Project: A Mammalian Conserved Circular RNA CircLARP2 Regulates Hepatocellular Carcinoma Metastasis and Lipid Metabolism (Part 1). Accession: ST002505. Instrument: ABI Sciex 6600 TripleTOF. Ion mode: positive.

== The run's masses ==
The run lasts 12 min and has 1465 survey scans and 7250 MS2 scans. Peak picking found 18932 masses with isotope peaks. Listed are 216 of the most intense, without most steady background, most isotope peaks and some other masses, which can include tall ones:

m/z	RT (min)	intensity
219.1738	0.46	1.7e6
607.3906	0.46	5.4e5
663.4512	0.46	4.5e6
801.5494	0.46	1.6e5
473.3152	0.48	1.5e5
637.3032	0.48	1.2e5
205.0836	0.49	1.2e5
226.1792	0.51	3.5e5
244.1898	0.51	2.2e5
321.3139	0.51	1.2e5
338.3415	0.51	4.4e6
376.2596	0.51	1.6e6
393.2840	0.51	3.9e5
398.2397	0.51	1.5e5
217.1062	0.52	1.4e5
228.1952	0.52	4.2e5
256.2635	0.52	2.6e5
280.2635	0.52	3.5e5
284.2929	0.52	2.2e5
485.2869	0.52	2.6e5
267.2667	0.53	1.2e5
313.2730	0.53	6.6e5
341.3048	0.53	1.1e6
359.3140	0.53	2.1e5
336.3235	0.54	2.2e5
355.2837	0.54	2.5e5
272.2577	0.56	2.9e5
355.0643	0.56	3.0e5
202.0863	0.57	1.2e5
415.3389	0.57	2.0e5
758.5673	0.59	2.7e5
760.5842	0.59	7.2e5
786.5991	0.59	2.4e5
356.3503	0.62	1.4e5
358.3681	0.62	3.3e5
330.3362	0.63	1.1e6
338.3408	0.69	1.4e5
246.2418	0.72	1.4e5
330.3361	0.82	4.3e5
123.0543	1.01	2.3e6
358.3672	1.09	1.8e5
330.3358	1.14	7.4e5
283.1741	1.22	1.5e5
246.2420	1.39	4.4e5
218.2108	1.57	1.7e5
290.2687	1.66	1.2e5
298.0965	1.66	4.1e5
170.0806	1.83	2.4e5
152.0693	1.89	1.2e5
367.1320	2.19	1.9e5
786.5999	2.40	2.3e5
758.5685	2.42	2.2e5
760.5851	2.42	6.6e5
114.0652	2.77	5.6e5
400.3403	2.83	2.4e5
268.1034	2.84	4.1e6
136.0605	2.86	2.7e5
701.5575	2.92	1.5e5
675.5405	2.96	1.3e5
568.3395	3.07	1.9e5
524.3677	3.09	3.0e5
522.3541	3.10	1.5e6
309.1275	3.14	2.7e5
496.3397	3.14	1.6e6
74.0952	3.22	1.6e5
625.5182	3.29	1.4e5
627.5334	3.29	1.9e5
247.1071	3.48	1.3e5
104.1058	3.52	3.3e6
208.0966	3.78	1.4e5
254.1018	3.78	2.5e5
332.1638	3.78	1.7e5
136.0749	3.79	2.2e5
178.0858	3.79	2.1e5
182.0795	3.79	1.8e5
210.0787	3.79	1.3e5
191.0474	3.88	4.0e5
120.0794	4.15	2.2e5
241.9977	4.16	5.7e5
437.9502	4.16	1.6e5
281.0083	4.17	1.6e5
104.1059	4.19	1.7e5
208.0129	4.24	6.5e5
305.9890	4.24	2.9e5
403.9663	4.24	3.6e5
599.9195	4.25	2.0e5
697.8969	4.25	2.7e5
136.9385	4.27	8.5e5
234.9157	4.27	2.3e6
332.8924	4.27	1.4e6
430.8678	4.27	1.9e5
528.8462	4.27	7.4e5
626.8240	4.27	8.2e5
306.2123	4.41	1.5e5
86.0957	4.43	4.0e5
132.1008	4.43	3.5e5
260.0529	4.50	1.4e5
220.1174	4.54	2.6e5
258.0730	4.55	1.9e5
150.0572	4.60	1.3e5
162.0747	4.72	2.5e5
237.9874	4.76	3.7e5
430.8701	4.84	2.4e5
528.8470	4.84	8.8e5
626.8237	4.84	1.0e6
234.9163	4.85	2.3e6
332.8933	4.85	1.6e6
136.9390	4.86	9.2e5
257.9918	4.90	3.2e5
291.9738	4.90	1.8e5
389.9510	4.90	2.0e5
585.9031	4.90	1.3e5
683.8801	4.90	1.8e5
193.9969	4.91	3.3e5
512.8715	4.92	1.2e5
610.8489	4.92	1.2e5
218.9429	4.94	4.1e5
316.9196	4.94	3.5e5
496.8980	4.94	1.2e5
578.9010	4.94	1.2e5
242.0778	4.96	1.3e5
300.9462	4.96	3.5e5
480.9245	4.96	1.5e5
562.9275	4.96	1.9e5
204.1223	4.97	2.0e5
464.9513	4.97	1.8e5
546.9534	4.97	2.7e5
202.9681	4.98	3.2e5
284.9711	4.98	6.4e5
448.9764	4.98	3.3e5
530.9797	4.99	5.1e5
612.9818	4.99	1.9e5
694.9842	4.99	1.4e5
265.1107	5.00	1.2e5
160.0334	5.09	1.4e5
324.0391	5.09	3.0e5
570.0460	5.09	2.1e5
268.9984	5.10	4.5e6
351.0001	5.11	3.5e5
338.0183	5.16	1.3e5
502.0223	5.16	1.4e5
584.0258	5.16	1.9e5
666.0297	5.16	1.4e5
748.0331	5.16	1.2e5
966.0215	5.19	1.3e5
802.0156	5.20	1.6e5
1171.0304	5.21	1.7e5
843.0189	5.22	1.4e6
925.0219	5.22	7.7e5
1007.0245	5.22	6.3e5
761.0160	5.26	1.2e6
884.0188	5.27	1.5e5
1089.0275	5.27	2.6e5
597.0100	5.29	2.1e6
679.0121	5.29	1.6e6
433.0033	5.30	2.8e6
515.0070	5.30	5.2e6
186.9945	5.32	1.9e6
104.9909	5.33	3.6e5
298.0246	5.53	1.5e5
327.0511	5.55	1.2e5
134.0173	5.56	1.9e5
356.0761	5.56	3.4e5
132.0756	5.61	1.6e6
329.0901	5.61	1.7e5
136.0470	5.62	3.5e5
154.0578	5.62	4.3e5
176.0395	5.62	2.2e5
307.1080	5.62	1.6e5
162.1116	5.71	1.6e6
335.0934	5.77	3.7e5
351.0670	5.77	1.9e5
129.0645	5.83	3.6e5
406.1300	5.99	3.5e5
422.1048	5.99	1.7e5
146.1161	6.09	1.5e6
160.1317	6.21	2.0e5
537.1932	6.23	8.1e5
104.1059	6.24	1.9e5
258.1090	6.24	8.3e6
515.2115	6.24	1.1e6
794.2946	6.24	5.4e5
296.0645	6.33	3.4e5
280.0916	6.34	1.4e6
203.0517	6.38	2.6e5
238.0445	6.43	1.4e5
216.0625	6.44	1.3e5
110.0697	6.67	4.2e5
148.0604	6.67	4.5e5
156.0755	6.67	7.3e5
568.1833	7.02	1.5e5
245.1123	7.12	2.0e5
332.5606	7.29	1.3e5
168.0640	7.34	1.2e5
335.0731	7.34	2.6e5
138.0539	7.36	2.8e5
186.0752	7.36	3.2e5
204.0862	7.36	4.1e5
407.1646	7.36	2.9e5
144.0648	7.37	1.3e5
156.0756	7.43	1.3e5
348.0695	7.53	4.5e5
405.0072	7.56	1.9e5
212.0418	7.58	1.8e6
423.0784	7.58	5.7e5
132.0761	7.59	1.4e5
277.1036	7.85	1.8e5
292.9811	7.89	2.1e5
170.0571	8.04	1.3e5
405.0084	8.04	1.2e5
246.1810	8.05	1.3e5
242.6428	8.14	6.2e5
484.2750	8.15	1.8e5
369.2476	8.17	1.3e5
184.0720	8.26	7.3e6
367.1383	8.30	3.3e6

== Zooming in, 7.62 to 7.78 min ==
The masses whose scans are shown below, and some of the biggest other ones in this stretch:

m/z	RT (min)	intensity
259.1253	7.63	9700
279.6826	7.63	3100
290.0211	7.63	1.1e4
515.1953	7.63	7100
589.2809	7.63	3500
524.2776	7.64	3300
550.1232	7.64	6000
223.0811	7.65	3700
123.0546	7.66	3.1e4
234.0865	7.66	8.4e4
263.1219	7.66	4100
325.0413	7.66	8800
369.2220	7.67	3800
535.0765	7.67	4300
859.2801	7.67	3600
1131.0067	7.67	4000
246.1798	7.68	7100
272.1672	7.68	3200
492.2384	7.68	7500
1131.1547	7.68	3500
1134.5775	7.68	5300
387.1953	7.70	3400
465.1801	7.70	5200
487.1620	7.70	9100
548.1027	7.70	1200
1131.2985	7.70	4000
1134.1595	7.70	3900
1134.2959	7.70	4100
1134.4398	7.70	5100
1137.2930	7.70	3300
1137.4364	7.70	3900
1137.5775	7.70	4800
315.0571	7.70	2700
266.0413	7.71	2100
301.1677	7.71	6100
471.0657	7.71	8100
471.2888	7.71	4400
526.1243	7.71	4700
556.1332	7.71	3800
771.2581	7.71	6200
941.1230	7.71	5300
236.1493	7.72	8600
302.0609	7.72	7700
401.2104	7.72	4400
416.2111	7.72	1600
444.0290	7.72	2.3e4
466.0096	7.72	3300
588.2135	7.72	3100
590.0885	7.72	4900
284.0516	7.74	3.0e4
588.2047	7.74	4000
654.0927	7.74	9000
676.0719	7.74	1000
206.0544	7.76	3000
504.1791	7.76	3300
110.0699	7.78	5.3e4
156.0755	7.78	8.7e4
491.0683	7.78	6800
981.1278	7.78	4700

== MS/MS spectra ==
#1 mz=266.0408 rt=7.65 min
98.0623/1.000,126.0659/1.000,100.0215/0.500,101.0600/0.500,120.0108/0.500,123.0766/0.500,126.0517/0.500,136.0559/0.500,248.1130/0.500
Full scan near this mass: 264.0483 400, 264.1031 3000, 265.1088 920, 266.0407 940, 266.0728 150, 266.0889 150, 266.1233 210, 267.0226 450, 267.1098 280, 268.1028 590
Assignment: Tentative composition C8H13NO7P+. This scan alone may not settle the call. Much of the strong signal is not assigned to this ion.

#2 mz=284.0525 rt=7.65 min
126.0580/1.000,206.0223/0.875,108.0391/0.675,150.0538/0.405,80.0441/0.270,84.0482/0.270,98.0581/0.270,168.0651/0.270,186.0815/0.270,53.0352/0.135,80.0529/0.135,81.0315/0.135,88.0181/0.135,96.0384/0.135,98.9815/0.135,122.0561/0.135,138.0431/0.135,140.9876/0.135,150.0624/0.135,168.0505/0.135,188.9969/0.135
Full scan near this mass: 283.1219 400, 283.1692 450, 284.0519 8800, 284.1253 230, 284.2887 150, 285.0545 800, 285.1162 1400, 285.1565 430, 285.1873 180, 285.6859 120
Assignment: Tentative composition C8H15NO8P+.

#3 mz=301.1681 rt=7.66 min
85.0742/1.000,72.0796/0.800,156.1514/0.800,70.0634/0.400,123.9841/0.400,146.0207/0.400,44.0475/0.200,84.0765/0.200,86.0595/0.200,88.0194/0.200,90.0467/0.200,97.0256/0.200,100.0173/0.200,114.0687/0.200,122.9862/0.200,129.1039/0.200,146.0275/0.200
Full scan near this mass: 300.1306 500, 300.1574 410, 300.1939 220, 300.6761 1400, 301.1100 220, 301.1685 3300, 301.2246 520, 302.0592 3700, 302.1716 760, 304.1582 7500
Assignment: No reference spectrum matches. Formula: undetermined. Low-mass fragments fit 86.0595 C4H8NO+, 72.0796 C4H10N+.

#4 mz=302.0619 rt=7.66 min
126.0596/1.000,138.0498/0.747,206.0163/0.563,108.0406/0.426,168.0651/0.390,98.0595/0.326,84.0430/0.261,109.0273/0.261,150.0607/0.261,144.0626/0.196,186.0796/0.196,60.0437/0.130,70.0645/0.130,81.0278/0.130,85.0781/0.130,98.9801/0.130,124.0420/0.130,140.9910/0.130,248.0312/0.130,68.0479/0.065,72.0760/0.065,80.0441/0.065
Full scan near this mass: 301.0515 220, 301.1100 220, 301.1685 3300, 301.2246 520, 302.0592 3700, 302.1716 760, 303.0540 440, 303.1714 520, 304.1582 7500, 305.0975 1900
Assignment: [M+H]+ of C8H16NO9P, probably N-Acetyl-D-Glucosamine 6-Phosphate, CC(=O)NC1C(O)OC(COP(=O)(O)O)C(O)C1O. (p = 0.70). Likely class: Organooxygen compounds.
Annotated peaks:
  60.0437 C2H6NO+
  68.0479 C4H6N+
  70.0645 C4H8N+
  84.0430 C4H6NO+
  98.0595 C5H8NO+
  109.0273 C6H5O2+
  248.0312 C8H11NO6P+ (loss of 3 H2O)
Chance of each structure for C8H16NO9P [M+H]+:
  N-Acetyl-D-Glucosamine 6-Phosphate, CC(=O)NC1C(O)OC(COP(=O)(O)O)C(O)C1O: 0.70
  CC(=O)NC(C=O)C(O)C(O)C(O)COP(=O)(O)O: 0.03
  none of these: 0.27

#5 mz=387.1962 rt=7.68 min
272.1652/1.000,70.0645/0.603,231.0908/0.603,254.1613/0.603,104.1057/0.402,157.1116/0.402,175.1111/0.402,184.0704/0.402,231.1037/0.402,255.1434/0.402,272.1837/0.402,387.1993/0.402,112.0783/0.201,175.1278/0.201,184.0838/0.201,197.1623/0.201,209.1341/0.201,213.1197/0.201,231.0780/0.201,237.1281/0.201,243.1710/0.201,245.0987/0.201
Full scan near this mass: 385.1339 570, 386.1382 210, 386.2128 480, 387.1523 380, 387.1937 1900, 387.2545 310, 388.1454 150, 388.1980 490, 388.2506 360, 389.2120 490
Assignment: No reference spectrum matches. Formula: undetermined. Low-mass fragments fit 104.1057 C5H14NO+, 70.0645 C4H8N+. Commonly read as 104.1057 (choline), 70.0645 (proline immonium), though other structures fit.

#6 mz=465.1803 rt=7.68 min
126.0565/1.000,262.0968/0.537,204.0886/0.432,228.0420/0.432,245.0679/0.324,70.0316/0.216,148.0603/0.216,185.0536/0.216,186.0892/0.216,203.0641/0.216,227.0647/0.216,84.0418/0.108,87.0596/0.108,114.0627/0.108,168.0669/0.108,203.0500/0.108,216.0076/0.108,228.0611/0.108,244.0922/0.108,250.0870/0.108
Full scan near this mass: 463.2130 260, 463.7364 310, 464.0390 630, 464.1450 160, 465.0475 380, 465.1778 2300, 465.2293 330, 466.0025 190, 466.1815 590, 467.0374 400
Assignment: Tentative composition C17H29N4O11+. (p = 0.52).
Annotated peaks:
  148.0603 C5H10NO4+
  203.0641 C7H11N2O5+
  227.0647 C9H11N2O5+
  228.0611 C8H10N3O5+
  244.0922 C9H14N3O5+
  250.0870 C16H12NO2+
Chance of each structure for C17H28N4O11 [M+H]+:
  CC(=O)NC1C(NC(=O)CC(N)C(=O)NC(CCC(=O)O)C(=O)O)OC(CO)C(O)C1O (in silico): 0.08
  CC(=O)NC1C(OCCn2c(=O)n(CCO)c(=O)n(CCO)c2=O)OC(CO)C(O)C1O: 0.06
  none of these: 0.86

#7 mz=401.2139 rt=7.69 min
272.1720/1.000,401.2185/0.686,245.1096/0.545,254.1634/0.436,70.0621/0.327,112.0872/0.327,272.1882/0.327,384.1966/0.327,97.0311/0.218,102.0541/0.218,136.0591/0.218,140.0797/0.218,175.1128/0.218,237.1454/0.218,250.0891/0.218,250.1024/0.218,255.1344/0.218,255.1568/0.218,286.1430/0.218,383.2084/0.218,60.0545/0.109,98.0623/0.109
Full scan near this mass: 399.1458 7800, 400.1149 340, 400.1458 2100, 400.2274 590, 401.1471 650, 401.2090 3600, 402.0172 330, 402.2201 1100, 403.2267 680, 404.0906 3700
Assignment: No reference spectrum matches. Formula: undetermined. Neutral losses: C5H7NO3 to 272.1720, C6H10O4 to 255.1568. Low-mass fragments fit 102.0541 C4H8NO2+.

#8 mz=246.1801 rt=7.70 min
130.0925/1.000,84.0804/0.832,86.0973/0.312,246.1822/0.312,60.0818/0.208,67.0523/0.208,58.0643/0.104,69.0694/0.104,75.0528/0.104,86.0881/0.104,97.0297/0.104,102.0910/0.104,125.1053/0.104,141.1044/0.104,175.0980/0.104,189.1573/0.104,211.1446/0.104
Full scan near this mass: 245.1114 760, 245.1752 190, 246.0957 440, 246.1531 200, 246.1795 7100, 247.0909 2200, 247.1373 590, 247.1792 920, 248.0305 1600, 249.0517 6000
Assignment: Ion formula C11H24N3O3+; adduct and structure open. This scan alone may not settle the call. (p = 0.98).
Annotated peaks:
  58.0643 C3H8N+ (loss of C8H16N2O3)
  60.0818 C3H10N+ (loss of C8H14N2O3)
  69.0694 C5H9+ (loss of C6H15N3O3)
  84.0804 C5H10N+ (loss of C6H14N2O3)
  86.0973 C5H12N+ (loss of C6H12N2O3)
  97.0297 C5H5O2+
  102.0910 C5H12NO+ (loss of C6H12N2O2)
  211.1446 C11H19N2O2+ (loss of H2O + NH3)
  246.1822 C11H24N3O3+ (precursor)
Chance of each structure for C11H24N3O3 [M]+:
  C[N+](C)(C)CC(=O)NCCCCC(N)C(=O)O: 0.25
  C[N+](C)(C)CC(=O)NC(CCCCN)C(=O)O (in silico): 0.06
  none of these: 0.69

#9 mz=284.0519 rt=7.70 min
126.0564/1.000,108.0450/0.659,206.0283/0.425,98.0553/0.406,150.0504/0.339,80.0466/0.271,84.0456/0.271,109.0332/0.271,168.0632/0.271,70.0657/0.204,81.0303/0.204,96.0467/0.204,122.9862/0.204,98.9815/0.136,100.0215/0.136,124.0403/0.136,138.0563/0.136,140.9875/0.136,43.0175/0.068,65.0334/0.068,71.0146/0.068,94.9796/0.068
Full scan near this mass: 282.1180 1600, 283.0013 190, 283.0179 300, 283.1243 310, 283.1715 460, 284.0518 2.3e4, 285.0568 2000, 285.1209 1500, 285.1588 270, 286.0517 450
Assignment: Tentative composition C8H15NO8P+.

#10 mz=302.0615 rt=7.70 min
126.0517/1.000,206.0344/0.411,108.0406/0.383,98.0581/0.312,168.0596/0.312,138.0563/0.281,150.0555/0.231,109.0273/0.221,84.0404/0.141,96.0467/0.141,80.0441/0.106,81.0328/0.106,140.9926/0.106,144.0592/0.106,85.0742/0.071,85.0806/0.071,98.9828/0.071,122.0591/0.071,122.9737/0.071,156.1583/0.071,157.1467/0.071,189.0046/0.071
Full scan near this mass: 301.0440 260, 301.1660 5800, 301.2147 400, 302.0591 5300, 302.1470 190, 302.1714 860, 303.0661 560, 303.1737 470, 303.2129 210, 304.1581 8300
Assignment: Tentative composition C8H17NO9P+. This ion alone may not settle the call.

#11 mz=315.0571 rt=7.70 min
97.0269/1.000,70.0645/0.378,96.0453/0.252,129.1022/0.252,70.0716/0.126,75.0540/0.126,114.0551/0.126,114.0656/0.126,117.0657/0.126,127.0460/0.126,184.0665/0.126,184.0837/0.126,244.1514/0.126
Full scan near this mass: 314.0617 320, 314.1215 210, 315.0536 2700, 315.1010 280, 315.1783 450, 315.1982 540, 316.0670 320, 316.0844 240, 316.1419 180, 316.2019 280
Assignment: C8H16N2O9P+; most likely C8H15N2O9P as [M+H]+. No structure assigned. This scan alone may not settle the call. (p = 0.82).
Annotated peaks:
  70.0645 C4H8N+
  75.0540 C2H7N2O+
  96.0453 C5H6NO+
  97.0269 C5H5O2+
  114.0551 C5H8NO2+
  117.0657 C4H9N2O2+ (loss of C4H7O7P)
  129.1022 C6H13N2O+ (loss of C2H3O8P)
Chance of each structure for C8H15N2O9P [M+H]+:
  Phosphoribosyl-N-formylglycineamide, O=CNCC(=O)NC1OC(COP(=O)(O)O)C(O)C1O: 0.45
  O=CNCC(=O)NC1OCC(O)C(O)C1OP(=O)(O)O: 0.04
  NC(=O)CN(C=O)C1OC(CO)C(O)C1OP(=O)(O)O: 0.03
  none of these: 0.48

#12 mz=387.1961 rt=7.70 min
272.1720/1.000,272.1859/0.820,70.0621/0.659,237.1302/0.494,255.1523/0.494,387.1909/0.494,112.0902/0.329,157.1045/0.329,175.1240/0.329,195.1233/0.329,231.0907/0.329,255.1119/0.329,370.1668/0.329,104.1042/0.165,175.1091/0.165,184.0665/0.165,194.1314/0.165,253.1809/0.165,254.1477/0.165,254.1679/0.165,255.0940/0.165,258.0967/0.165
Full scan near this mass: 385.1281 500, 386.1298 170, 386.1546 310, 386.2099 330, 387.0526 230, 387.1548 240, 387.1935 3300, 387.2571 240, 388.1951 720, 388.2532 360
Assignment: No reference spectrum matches. Formula: undetermined. Neutral losses: C5H8O4 to 255.1523.

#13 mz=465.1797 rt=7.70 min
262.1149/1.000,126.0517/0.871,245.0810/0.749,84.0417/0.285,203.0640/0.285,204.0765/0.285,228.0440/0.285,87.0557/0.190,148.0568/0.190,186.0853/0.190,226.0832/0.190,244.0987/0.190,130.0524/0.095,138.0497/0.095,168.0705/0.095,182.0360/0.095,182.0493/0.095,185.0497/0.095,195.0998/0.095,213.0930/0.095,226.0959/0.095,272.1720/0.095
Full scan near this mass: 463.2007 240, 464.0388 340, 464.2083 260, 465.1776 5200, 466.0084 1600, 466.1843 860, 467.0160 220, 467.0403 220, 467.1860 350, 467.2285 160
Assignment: C17H29N4O11+; most likely C17H28N4O11 as [M+H]+. No structure assigned. This scan alone may not settle the call. (p = 0.91).
Annotated peaks:
  87.0557 C3H7N2O+
  186.0853 C7H12N3O3+
  204.0765 C10H10N3O2+
  226.0959 C13H12N3O+

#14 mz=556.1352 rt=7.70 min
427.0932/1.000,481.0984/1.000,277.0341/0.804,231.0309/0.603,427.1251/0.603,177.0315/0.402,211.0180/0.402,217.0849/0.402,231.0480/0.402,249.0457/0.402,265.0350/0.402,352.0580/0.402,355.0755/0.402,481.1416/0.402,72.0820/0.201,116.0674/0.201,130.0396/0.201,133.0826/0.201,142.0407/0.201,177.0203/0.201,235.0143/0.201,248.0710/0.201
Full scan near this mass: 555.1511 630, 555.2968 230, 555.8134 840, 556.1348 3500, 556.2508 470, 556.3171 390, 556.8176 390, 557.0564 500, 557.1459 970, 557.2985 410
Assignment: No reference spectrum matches. Formula: undetermined. Neutral losses: C5H7NO3 to 427.0932. Low-mass fragments fit 72.0820 C4H10N+.

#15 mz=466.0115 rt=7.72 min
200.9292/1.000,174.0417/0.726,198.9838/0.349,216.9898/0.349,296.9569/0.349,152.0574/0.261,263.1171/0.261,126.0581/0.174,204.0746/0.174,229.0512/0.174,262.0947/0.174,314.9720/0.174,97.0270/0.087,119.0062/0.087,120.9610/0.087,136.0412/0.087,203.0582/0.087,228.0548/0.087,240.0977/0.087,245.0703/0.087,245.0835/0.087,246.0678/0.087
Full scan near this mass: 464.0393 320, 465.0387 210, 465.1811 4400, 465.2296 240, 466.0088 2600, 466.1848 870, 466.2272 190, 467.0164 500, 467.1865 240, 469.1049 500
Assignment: Ion formula C10H15N5NaO11P2+; adduct and structure open.

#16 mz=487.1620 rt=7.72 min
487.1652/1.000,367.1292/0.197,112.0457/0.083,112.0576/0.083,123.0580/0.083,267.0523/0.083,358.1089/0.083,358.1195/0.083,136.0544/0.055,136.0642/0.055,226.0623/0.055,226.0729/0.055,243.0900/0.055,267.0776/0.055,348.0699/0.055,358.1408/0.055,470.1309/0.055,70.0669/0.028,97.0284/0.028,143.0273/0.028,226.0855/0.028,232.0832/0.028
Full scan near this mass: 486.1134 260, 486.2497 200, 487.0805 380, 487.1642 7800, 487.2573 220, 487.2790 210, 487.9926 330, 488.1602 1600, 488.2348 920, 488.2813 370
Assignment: Comes out with scan 13, and the two masses fit one molecule, C17H28N4O11, as [M+H]+ there and [M+Na]+ here. That would make the ion C17H28N4NaO11+.
Annotated peaks:
  97.0284 C5H5O2+
  358.1195 C12H21N3NaO8+ (loss of C5H7NO3)
  367.1292 C11H24N2NaO10+ (loss of C6H4N2O)
  487.1652 C17H28N4NaO11+ (precursor)

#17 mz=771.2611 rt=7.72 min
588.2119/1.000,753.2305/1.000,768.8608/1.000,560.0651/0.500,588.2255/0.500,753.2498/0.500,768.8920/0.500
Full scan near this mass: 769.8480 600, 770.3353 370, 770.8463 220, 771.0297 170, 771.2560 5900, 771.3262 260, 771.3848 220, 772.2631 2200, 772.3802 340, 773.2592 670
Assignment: Tentative composition C28H48N2NaO21+. This ion alone may not settle the call. (p = 0.66).
Annotated peaks:
  560.0651 C15H23NNaO20+
  753.2498 C28H46N2NaO20+ (loss of H2O)

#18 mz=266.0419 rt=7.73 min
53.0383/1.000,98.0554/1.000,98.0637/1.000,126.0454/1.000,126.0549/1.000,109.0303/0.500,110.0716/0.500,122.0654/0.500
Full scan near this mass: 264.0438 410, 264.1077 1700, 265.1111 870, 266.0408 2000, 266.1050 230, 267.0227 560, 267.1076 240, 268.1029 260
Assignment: Tentative composition C8H13NO7P+. This scan alone may not settle the call.

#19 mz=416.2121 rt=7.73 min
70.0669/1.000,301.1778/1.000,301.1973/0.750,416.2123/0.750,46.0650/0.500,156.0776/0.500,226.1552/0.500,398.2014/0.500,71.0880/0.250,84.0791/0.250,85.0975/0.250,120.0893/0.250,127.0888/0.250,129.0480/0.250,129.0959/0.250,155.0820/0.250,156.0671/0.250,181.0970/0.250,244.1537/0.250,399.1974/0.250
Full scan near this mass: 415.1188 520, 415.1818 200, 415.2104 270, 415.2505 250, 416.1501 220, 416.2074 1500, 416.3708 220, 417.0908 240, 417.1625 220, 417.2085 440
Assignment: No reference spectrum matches. Formula: undetermined. Neutral losses: H2O to 398.2014. Low-mass fragments fit 46.0650 C2H8N+.

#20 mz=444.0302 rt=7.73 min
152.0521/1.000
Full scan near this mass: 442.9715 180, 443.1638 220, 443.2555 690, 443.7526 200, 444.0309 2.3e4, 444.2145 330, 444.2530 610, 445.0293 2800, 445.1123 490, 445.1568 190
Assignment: [M+H]+ of C10H15N5O11P2, probably Guanosine diphosphate, Nc1nc(=O)c2ncn(C3OC(COP(=O)(O)OP(=O)(O)O)C(O)C3O)c2[nH]1.

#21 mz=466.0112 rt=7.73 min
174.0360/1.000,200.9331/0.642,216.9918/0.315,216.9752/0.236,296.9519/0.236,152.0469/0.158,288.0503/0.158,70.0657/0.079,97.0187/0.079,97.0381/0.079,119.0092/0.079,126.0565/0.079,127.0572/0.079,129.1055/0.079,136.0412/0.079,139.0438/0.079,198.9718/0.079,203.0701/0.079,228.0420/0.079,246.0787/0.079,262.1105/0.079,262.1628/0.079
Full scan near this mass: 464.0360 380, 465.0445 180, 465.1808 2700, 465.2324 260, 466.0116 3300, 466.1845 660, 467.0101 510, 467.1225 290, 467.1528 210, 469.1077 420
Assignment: Elutes with scan 20, and the two masses fit one molecule, C10H15N5O11P2, as [M+H]+ there and [M+Na]+ here. Tentatively Guanosine diphosphate, Nc1nc(=O)c2ncn(C3OC(COP(=O)(O)OP(=O)(O)O)C(O)C3O)c2[nH]1 (C10H15N5O11P2, [M+Na]+). (p = 0.56).
Annotated peaks:
  70.0657 C4H8N+
  288.0503 C8H11N5O5P+ (loss of C2H4NaO6P)
Chance of each structure for C10H15N5O11P2 [M+Na]+:
  Guanosine diphosphate, Nc1nc(=O)c2ncn(C3OC(COP(=O)(O)OP(=O)(O)O)C(O)C3O)c2[nH]1: 0.56
  NOc1ncnc2c1ncn2C1OC(COP(=O)(O)OP(=O)(O)O)C(O)C1O: 0.10
  Nc1[nH]c(=O)nc2c1ncn2C1OC(COP(=O)(O)OP(=O)(O)O)C(O)C1O: 0.05
  none of these: 0.29

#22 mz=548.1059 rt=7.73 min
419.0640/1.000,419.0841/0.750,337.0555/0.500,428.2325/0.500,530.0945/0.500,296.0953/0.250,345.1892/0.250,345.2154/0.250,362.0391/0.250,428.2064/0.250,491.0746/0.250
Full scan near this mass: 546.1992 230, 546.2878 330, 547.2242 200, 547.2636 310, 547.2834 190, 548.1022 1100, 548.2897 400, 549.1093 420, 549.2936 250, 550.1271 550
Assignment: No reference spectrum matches. Formula: undetermined. Neutral losses: H2O to 530.0945, C5H7NO3 to 419.0640. The spectrum may be mixed.

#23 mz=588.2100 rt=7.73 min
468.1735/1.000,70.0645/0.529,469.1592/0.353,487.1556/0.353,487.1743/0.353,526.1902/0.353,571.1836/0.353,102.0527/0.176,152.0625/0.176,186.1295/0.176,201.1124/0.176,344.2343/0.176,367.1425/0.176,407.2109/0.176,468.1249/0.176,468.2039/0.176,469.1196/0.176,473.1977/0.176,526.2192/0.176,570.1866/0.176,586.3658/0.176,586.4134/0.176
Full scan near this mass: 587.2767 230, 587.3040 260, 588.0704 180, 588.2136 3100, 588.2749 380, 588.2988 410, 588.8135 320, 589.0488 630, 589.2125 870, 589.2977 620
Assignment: Elutes with scan 17, whose fragments include this mass, so it may be a piece broken off in the ion source. From this scan alone: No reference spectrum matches. Formula: undetermined. Neutral losses: NH3 to 571.1836. Low-mass fragments fit 70.0645 C4H8N+. Commonly read as 70.0645 (proline immonium), though other structures fit.

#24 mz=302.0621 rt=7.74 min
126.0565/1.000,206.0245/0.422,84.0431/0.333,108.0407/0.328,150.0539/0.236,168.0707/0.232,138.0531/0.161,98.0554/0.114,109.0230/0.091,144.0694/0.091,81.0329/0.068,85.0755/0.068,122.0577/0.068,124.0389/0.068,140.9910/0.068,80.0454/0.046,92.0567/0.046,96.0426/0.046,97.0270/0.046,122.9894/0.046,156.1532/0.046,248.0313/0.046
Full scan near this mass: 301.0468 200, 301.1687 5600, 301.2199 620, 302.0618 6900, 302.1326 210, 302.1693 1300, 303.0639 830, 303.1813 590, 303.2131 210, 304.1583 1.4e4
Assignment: Ion formula C8H17NO9P+; adduct and structure open. Much of the strong signal is not assigned to this ion.

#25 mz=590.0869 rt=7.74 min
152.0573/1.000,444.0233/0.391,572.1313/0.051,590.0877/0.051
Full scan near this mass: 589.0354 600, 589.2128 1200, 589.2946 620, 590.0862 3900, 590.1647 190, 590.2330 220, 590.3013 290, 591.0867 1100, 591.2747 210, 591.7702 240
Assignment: [M+H]+ of C16H25N5O15P2; a weak lead is GDP-L-fucose, CC1OC(OP(=O)(O)OP(=O)(O)OCC2OC(n3cnc4c(=O)[nH]c(N)nc43)C(O)C2O)C(O)C(O)C1O or something close to it. (p = 0.58)

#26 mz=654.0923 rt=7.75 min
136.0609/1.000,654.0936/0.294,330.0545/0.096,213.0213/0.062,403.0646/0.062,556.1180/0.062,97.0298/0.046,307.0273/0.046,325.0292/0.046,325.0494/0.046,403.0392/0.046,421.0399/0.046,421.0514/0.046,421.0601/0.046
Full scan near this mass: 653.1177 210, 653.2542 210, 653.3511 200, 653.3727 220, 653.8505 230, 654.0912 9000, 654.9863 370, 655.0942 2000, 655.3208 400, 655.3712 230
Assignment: C19H26N7O15P2+; most likely C19H25N7O15P2 as [M+H]+. No structure assigned. (p = 0.72).
Annotated peaks:
  556.1180 C19H23N7O11P+ (loss of H3PO4)
  654.0936 C19H26N7O15P2+ (precursor)
Chance of each structure for C19H25N7O15P2 [M+H]+:
  Nc1ncnc2c1ncn2C1OC(COP(=O)(O)O)C(OP(=O)(O)OCC2OC(n3ccc(=O)[nH]c3=O)C(O)C2O)C1O: 0.08
  Nc1ncnc2c1ncn2C1OC(CO)C(OP(=O)(O)OCC2OC(n3ccc(=O)[nH]c3=O)C(O)C2OP(=O)(O)O)C1O: 0.08
  none of these: 0.84

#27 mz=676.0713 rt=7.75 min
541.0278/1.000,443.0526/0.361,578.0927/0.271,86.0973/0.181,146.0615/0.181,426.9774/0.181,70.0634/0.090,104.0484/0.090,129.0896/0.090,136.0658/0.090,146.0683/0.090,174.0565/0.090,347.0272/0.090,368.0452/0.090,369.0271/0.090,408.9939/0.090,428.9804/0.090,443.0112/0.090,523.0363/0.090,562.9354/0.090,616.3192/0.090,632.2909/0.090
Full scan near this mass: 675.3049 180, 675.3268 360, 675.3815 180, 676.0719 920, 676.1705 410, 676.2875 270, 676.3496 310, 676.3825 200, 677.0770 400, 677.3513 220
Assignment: Comes out with scan 26, and the two masses fit one molecule, C19H25N7O15P2, as [M+H]+ there and [M+Na]+ here. That would make the ion C19H25N7NaO15P2+.
Annotated peaks:
  86.0973 C5H12N+
  104.0484 C7H6N+

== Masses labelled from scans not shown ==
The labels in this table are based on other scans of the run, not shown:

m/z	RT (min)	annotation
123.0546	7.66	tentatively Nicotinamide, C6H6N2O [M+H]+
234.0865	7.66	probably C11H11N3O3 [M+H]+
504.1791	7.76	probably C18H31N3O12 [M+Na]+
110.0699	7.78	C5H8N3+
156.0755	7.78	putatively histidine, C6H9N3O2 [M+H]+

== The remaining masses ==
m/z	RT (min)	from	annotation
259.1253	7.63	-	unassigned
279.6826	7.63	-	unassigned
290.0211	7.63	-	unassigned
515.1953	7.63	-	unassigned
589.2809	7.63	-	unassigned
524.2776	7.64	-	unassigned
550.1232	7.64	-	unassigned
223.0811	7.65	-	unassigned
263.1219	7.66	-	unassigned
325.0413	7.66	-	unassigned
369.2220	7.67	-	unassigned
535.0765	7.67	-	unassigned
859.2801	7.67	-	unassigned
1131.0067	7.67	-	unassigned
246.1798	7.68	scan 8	probably C11H24N3O3+
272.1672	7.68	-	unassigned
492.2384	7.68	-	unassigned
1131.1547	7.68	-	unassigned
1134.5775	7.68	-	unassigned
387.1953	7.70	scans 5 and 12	unassigned
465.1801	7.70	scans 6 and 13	probably C17H28N4O11 [M+H]+
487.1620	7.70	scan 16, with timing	probably [M+Na]+ of the molecule that gives 465.1801 (C17H28N4O11)
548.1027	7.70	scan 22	unassigned
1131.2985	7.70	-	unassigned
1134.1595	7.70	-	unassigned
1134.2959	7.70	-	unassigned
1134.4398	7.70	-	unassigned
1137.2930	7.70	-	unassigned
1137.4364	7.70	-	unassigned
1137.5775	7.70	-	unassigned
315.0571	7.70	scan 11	probably C8H15N2O9P [M+H]+
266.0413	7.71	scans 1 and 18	tentatively C8H13NO7P+ (the spectrum may be mixed)
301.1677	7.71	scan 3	unassigned
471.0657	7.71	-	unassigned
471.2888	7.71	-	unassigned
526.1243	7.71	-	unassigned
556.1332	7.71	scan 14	unassigned
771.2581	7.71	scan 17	tentatively C28H48N2NaO21+
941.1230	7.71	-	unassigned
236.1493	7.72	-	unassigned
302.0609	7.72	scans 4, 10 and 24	likely N-Acetyl-D-Glucosamine 6-Phosphate, C8H16NO9P [M+H]+
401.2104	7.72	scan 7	unassigned
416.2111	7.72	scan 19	unassigned
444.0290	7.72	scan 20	likely Guanosine diphosphate, C10H15N5O11P2 [M+H]+
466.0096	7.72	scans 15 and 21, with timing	probably [M+Na]+ of the molecule that gives 444.0290 (likely Guanosine diphosphate)
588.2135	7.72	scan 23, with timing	probably an in-source fragment of the molecule that gives 771.2581 (tentatively C28H48N2NaO21+)
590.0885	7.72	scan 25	tentatively GDP-L-fucose or an isomer, C16H25N5O15P2 [M+H]+
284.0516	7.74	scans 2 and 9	tentatively C8H15NO8P+
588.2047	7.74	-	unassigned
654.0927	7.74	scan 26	probably C19H25N7O15P2 [M+H]+
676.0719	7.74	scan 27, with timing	probably [M+Na]+ of the molecule that gives 654.0927 (C19H25N7O15P2)
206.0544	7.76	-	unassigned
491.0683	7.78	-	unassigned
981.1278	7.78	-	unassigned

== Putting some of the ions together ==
- At 7.70 min, 2 masses probably come from one molecule, C17H28N4O11: 465.1801 [M+H]+ and 487.1620 [M+Na]+.
- At 7.72 min, 2 masses probably come from one molecule, likely Guanosine diphosphate (C10H15N5O11P2): 444.0290 [M+H]+ and 466.0096 [M+Na]+.
- At 7.74 min, 2 masses probably come from one molecule, C19H25N7O15P2: 654.0927 [M+H]+ and 676.0719 [M+Na]+.